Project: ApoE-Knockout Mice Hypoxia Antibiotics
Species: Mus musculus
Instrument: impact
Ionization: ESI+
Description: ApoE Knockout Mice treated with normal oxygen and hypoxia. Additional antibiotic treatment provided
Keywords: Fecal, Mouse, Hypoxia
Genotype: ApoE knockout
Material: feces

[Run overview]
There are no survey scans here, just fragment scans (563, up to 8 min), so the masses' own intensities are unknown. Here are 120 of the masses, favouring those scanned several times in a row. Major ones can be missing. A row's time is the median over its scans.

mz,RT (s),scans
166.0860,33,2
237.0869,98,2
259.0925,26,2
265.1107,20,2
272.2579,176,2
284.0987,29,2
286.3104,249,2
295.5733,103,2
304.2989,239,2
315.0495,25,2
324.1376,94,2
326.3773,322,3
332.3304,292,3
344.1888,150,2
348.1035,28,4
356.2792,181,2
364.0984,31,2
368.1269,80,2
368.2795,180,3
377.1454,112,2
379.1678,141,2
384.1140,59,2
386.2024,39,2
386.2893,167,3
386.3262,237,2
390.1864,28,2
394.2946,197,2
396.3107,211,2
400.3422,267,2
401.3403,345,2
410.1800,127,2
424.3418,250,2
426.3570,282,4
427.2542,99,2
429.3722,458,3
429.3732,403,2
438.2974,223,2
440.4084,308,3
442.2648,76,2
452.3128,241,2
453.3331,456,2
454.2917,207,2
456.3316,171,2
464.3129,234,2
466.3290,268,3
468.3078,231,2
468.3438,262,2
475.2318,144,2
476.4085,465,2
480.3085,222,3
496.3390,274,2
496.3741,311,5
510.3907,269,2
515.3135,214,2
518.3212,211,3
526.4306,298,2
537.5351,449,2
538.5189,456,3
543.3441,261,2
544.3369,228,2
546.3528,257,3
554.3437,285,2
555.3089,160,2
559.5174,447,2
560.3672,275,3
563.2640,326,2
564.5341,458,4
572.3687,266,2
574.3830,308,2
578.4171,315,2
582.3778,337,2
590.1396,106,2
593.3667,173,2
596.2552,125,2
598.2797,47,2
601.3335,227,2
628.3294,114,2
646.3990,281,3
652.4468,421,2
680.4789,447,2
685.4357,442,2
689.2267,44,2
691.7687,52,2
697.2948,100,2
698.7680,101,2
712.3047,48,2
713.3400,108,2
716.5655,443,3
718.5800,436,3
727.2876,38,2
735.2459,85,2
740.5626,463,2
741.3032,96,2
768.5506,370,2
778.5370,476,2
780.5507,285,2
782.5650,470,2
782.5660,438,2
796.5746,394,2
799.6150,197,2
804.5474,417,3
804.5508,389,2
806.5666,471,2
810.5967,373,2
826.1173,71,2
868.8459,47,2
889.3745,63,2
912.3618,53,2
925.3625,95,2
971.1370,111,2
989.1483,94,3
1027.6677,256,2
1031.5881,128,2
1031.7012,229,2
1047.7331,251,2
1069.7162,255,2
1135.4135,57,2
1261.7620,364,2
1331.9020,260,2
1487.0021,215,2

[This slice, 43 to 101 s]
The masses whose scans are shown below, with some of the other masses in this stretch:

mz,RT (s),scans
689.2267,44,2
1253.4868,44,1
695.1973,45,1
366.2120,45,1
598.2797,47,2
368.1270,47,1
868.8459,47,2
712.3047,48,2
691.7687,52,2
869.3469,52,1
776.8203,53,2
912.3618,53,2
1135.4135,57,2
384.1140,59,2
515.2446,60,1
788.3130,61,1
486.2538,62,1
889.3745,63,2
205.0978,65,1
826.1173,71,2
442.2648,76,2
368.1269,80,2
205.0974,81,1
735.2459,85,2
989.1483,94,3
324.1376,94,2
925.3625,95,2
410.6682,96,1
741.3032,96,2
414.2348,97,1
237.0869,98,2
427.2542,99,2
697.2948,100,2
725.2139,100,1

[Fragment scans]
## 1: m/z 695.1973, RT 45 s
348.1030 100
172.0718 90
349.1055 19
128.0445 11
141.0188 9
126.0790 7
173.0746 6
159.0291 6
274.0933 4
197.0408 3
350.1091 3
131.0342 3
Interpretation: Tentative composition C24H35N6O18+. Confidence 0.88. Likely class: Organooxygen compounds.
Fragment ions: 128.0445: C4H6N3O2+; 141.0188: C6H5O4+; 172.0718: C6H10N3O3+

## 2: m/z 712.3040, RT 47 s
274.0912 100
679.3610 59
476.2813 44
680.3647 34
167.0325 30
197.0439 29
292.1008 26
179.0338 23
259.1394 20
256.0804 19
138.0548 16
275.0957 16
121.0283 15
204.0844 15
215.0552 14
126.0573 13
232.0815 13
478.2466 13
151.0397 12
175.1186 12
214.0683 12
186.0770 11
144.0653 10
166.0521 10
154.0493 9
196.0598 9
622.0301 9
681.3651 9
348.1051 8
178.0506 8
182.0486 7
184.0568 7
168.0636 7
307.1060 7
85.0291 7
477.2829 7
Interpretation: Small ions: 144.0653 C6H10NO3+, 85.0291 C4H5O2+.

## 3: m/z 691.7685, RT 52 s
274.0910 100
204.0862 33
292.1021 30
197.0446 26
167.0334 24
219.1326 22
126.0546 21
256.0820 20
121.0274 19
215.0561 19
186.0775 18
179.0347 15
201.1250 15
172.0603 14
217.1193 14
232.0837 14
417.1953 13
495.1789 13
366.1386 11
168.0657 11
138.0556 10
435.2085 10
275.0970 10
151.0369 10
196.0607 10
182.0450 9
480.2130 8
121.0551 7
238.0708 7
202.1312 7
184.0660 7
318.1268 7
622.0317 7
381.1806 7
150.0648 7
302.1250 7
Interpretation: Small ions: 168.0657 C8H10NO3+, 138.0556 C7H8NO2+.

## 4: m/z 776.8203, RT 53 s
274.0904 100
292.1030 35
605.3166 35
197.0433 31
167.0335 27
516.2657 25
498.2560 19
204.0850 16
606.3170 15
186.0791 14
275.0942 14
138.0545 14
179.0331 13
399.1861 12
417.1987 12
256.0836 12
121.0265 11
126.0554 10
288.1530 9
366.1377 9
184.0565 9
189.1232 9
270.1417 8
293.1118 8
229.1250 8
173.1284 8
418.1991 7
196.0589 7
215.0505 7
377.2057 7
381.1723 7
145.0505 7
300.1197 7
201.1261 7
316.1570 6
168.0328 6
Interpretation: Small ions: 173.1284 C8H17N2O2+, 126.0554 C6H8NO2+.

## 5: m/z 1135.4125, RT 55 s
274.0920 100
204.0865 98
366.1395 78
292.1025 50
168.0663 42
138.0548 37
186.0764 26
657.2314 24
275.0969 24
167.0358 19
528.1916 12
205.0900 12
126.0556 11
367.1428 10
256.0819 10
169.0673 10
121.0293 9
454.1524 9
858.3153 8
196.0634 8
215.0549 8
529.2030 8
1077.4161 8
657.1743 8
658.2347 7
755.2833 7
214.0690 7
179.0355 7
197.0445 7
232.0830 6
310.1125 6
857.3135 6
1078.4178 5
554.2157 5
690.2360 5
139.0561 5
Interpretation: Small ions: 168.0663 C8H10NO3+, 126.0556 C6H8NO2+.

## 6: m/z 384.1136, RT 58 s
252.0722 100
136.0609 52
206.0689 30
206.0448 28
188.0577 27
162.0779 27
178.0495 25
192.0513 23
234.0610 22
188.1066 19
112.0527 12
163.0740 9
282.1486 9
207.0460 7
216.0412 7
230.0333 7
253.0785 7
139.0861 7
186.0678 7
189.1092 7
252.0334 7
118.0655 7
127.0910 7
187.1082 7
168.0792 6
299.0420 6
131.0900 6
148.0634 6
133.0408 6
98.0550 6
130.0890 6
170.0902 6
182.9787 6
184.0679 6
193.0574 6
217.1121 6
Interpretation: [M+H]+ of C14H17N5O8, probably S-N6-succinyladenosine, O=C(O)CC(Nc1ncnc2c1ncn2C1OC(CO)C(O)C1O)C(=O)O. Confidence 0.82.
Ranked candidates for C14H17N5O8 [M+H]+: S-N6-succinyladenosine, O=C(O)CC(Nc1ncnc2c1ncn2C1OC(CO)C(O)C1O)C(=O)O, p=0.82; not listed, p=0.18
Fragment ions: 118.0655: C8H8N+; 139.0861: C7H11N2O+; 162.0779: C7H8N5+; 178.0495: C9H8NO3+; 187.1082: C8H15N2O3+; 188.0577: C10H8N2O2+•; 188.1066: C12H14NO+; 192.0513: C7H6N5O2+; 206.0448: C10H8NO4+; 206.0689: C10H10N2O3+•; 216.0412: C10H6N3O3+; 252.0722: C9H10N5O4+ (piece *n1cnc2c(NC(CC(=O)O)C(=O)O)ncnc21); 299.0420: C13H7N4O5+

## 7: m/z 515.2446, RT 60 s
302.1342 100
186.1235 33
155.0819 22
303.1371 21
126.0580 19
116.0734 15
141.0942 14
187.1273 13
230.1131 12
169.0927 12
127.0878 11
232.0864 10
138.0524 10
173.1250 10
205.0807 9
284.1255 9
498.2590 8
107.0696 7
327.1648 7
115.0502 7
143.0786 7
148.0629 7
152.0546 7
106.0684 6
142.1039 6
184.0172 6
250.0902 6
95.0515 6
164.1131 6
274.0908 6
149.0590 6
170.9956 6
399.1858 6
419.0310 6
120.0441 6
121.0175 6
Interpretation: Ion C21H35N6O9+, likely [M+H]+ of C21H34N6O9; structure open. Confidence 0.90. Likely class: Carboxylic acids and derivatives. A better scan would help confirm this.
Ranked candidates for C21H34N6O9 [M+H]+: CC(C)C(NC(=O)C(N)CC(N)=O)C(=O)N1CCCC1C(=O)NCC(=O)NC(CCC(=O)O)C(=O)O (in silico), p=0.19; not listed, p=0.81
Fragment ions: 107.0696: C4H11O3+; 115.0502: C4H7N2O2+; 120.0441: C7H6NO+; 149.0590: C9H9O2+; 152.0546: C4H10NO5+; 155.0819: C7H11N2O2+; 186.1235: C8H16N3O2+; 230.1131: C9H16N3O4+; 232.0864: C15H10N3+; 302.1342: C12H20N3O6+; 399.1858: C17H27N4O7+

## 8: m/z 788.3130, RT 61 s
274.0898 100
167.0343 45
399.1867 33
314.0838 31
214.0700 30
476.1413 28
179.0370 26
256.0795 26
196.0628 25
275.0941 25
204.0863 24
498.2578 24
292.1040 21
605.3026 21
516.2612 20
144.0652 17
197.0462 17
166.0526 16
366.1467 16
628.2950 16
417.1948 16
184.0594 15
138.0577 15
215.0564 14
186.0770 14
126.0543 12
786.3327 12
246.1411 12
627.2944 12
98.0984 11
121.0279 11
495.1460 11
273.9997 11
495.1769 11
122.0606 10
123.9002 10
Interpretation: Small ions: 144.0652 C6H10NO3+, 122.0606 C7H8NO+.

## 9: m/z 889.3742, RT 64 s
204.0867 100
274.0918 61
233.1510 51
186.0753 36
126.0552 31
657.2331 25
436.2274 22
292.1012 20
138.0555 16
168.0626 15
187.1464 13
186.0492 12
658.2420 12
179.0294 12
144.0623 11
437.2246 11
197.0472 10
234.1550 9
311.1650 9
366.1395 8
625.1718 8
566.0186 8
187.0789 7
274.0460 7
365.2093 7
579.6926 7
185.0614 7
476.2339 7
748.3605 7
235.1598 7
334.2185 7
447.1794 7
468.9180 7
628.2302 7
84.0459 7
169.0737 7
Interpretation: Tentative composition C35H61N4O22+. Confidence 0.71.
Fragment ions: 126.0552: C6H8NO2+; 138.0555: C7H8NO2+; 179.0294: C4H7N2O6+; 186.0753: C8H12NO4+; 204.0867: C8H14NO5+; 233.1510: C13H19N3O+•; 274.0460: C12H8N3O5+; 274.0918: C11H16NO7+; 311.1650: C20H23O3+; 366.1395: C14H24NO10+; 566.0186: C13H16N3O22+; 625.1718: C23H33N2O18+; 628.2302: C21H42NO20+; 748.3605: C31H58NO19+

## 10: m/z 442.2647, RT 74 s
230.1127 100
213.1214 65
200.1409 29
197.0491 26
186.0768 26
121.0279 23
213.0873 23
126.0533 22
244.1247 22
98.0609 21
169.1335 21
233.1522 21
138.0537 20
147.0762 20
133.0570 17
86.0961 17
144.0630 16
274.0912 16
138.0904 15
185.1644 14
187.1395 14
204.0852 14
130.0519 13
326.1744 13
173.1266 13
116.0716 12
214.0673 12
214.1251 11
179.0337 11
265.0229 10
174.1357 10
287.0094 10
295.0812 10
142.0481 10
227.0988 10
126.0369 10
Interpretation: Tentative composition C20H36N5O6+. The call may need more than this one scan. Confidence 0.66.
Fragment ions: 86.0961: C5H12N+; 98.0609: C5H8NO+; 121.0279: C7H5O2+; 126.0533: C4H6N4O+•; 130.0519: C8H6N2+•; 138.0537: C5H6N4O+•; 138.0904: C8H12NO+; 147.0762: C5H11N2O3+; 169.1335: C9H17N2O+; 174.1357: C6H16N5O+; 179.0337: C9H7O4+; 185.1644: C10H21N2O+; 213.0873: C9H13N2O4+; 213.1214: C8H15N5O2+•; 227.0988: C5H15N4O6+; 230.1127: C9H16N3O4+; 233.1522: C13H19N3O+•; 244.1247: C5H18N5O6+; 274.0912: C9H14N4O6+•; 326.1744: C18H22N4O2+•

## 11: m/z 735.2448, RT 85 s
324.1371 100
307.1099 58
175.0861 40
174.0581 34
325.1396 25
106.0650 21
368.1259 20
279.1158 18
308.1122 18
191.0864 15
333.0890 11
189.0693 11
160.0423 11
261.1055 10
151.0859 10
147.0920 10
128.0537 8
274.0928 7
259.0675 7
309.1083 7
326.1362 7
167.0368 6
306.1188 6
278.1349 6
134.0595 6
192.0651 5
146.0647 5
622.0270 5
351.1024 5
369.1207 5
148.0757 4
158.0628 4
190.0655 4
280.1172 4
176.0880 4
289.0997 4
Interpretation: Tentative composition C32H43N6O10S2+. Confidence 0.89. Likely class: Carboxylic acids and derivatives.
Fragment ions: 106.0650: C7H8N+; 128.0537: C6H10NS+; 134.0595: C8H8NO+; 147.0920: C9H11N2+; 148.0757: C9H10NO+; 151.0859: C8H11N2O+; 158.0628: C7H12NOS+; 160.0423: C6H10NO2S+; 167.0368: C5H11O4S+; 174.0581: C7H12NO2S+; 175.0861: C10H11N2O+; 190.0655: C14H8N+; 191.0864: C15H11+; 192.0651: C10H10NO3+; 261.1055: C14H17N2OS+

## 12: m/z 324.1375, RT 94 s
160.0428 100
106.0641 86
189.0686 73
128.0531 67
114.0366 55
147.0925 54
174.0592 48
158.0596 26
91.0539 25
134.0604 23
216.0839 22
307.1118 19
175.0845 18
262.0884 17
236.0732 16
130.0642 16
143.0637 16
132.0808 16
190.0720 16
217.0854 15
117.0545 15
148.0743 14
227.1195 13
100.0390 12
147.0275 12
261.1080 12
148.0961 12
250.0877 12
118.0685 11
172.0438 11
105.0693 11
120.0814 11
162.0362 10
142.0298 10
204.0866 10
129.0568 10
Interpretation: [M+H]+ of C15H21N3O3S, probably CC1(C)SC(CNC(=O)C(N)c2ccccc2)NC1C(=O)O. Confidence 0.77.
Ranked candidates for C15H21N3O3S [M+H]+: CC1(C)SC(CNC(=O)C(N)c2ccccc2)NC1C(=O)O, p=0.77; not listed, p=0.23
Fragment ions: 91.0539: C7H7+ benzyl/tropylium; 100.0390: C4H6NO2+; 105.0693: C8H9+; 106.0641: C7H8N+ (piece *C(N)c1ccccc1); 114.0366: C5H8NS+; 117.0545: C5H9O3+; 118.0685: C5H12NS+; 120.0814: C8H10N+; 128.0531: C6H10NS+; 130.0642: C9H8N+; 132.0808: C9H10N+; 134.0604: C8H8NO+ (piece *C(=O)C(N)c1ccccc1); 143.0637: C6H11N2S+; 147.0925: C9H11N2+; 158.0596: C10H8NO+; 160.0428: C6H10NO2S+ (piece *C1NC(C(=O)O)C(C)(C)S1); 162.0362: C9H8NS+; 174.0592: C7H12NO2S+ (piece *CC1NC(C(=O)O)C(C)(C)S1); 189.0686: C7H13N2O2S+ (piece *NCC1NC(C(=O)O)C(C)(C)S1); 216.0839: C13H14NS+; 217.0854: C13H13O3+; 236.0732: C12H14NO2S+ loss of C3H8N2O; 262.0884: C14H16NO2S+ loss of CH6N2O; 307.1118: C15H19N2O3S+ loss of NH3

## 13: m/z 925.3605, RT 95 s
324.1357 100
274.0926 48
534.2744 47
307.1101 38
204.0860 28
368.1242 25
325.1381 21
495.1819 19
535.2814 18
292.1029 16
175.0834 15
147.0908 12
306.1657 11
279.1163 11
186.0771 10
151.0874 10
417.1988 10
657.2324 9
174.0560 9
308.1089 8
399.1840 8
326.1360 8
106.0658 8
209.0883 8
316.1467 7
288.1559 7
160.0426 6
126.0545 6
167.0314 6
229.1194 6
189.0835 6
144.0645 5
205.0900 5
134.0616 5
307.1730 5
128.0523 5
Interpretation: Small ions: 147.0908 C9H11N2+, 106.0658 C7H8N+.

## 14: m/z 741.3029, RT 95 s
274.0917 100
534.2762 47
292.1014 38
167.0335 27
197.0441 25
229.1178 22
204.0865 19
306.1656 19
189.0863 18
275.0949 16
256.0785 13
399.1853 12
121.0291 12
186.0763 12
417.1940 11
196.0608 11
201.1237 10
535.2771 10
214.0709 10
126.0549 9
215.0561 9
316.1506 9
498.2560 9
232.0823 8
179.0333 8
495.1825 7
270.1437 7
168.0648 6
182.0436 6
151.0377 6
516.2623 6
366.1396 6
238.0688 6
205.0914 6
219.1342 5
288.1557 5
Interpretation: Candidate ion formulas, none certain: C29H49N4O18+ 0.09. Small ions: 126.0549 C6H8NO2+.

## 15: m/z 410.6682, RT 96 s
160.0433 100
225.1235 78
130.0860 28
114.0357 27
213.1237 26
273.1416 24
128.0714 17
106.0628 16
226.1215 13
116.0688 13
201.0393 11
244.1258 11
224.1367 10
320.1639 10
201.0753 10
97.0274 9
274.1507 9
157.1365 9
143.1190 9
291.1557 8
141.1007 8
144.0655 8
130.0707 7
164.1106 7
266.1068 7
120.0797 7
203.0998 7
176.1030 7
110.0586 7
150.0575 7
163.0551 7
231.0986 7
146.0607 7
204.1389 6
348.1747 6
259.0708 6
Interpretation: Small ions: 144.0655 C6H10NO3+, 128.0714 C6H10NO2+.

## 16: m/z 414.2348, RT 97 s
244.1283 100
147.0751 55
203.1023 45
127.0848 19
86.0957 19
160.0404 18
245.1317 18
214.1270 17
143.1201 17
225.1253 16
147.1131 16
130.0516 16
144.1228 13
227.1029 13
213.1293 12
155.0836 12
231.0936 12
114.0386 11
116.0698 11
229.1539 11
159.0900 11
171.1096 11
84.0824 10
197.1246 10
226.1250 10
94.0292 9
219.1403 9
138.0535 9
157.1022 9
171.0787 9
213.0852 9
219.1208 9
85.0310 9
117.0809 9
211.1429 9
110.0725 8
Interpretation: Tentative composition C18H32N5O6+. Confidence 0.52.
Fragment ions: 86.0957: C5H12N+; 94.0292: C5H4NO+; 116.0698: C5H10NO2+; 130.0516: C8H6N2+•; 147.1131: C6H15N2O2+; 197.1246: C5H17N4O4+; 203.1023: C8H15N2O4+; 225.1253: C14H15N3+•; 227.1029: C10H15N2O4+; 229.1539: C11H21N2O3+; 244.1283: C10H18N3O4+

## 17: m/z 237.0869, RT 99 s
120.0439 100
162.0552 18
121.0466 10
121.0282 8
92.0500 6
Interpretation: [M+H]+ of C11H12N2O4, probably 2-[(4-acetamidobenzoyl)amino]acetic acid, CC(=O)Nc1ccc(C(=O)NCC(=O)O)cc1. Confidence 0.74. Likely class: Benzene and substituted derivatives.
Ranked candidates for C11H12N2O4 [M+H]+: 2-[(4-acetamidobenzoyl)amino]acetic acid, CC(=O)Nc1ccc(C(=O)NCC(=O)O)cc1, p=0.74; not listed, p=0.26
Fragment ions: 92.0500: C6H6N+; 120.0439: C7H6NO+; 121.0282: C7H5O2+; 162.0552: C9H8NO2+ (piece *C(=O)c1ccc(NC(C)=O)cc1)

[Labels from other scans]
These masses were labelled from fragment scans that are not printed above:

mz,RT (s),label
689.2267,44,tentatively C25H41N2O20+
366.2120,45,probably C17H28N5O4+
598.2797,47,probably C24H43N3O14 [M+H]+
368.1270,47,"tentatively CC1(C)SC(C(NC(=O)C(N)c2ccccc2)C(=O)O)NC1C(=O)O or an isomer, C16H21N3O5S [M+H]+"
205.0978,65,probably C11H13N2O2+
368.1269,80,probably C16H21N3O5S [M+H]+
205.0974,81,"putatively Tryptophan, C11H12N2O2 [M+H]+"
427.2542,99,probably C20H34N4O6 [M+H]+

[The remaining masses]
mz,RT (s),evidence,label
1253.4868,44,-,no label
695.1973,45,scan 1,tentatively C24H35N6O18+
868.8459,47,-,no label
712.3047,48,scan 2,no label
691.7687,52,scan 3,no label
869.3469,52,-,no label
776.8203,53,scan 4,no label
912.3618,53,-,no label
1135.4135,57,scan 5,no label
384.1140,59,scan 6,"likely S-N6-succinyladenosine, C14H17N5O8 [M+H]+"
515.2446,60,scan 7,probably C21H34N6O9 [M+H]+
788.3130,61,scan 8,no label
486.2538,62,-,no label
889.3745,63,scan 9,tentatively C35H61N4O22+
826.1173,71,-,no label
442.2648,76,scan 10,tentatively C20H36N5O6+
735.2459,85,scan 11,tentatively C32H43N6O10S2+
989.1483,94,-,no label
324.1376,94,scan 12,"likely CC1(C)SC(CNC(=O)C(N)c2ccccc2)NC1C(=O)O, C15H21N3O3S [M+H]+"
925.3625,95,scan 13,no label
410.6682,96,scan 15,no label
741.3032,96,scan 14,no label
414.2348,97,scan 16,tentatively C18H32N5O6+
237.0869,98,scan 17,"likely 2-[(4-acetamidobenzoyl)amino]acetic acid, C11H12N2O4 [M+H]+"
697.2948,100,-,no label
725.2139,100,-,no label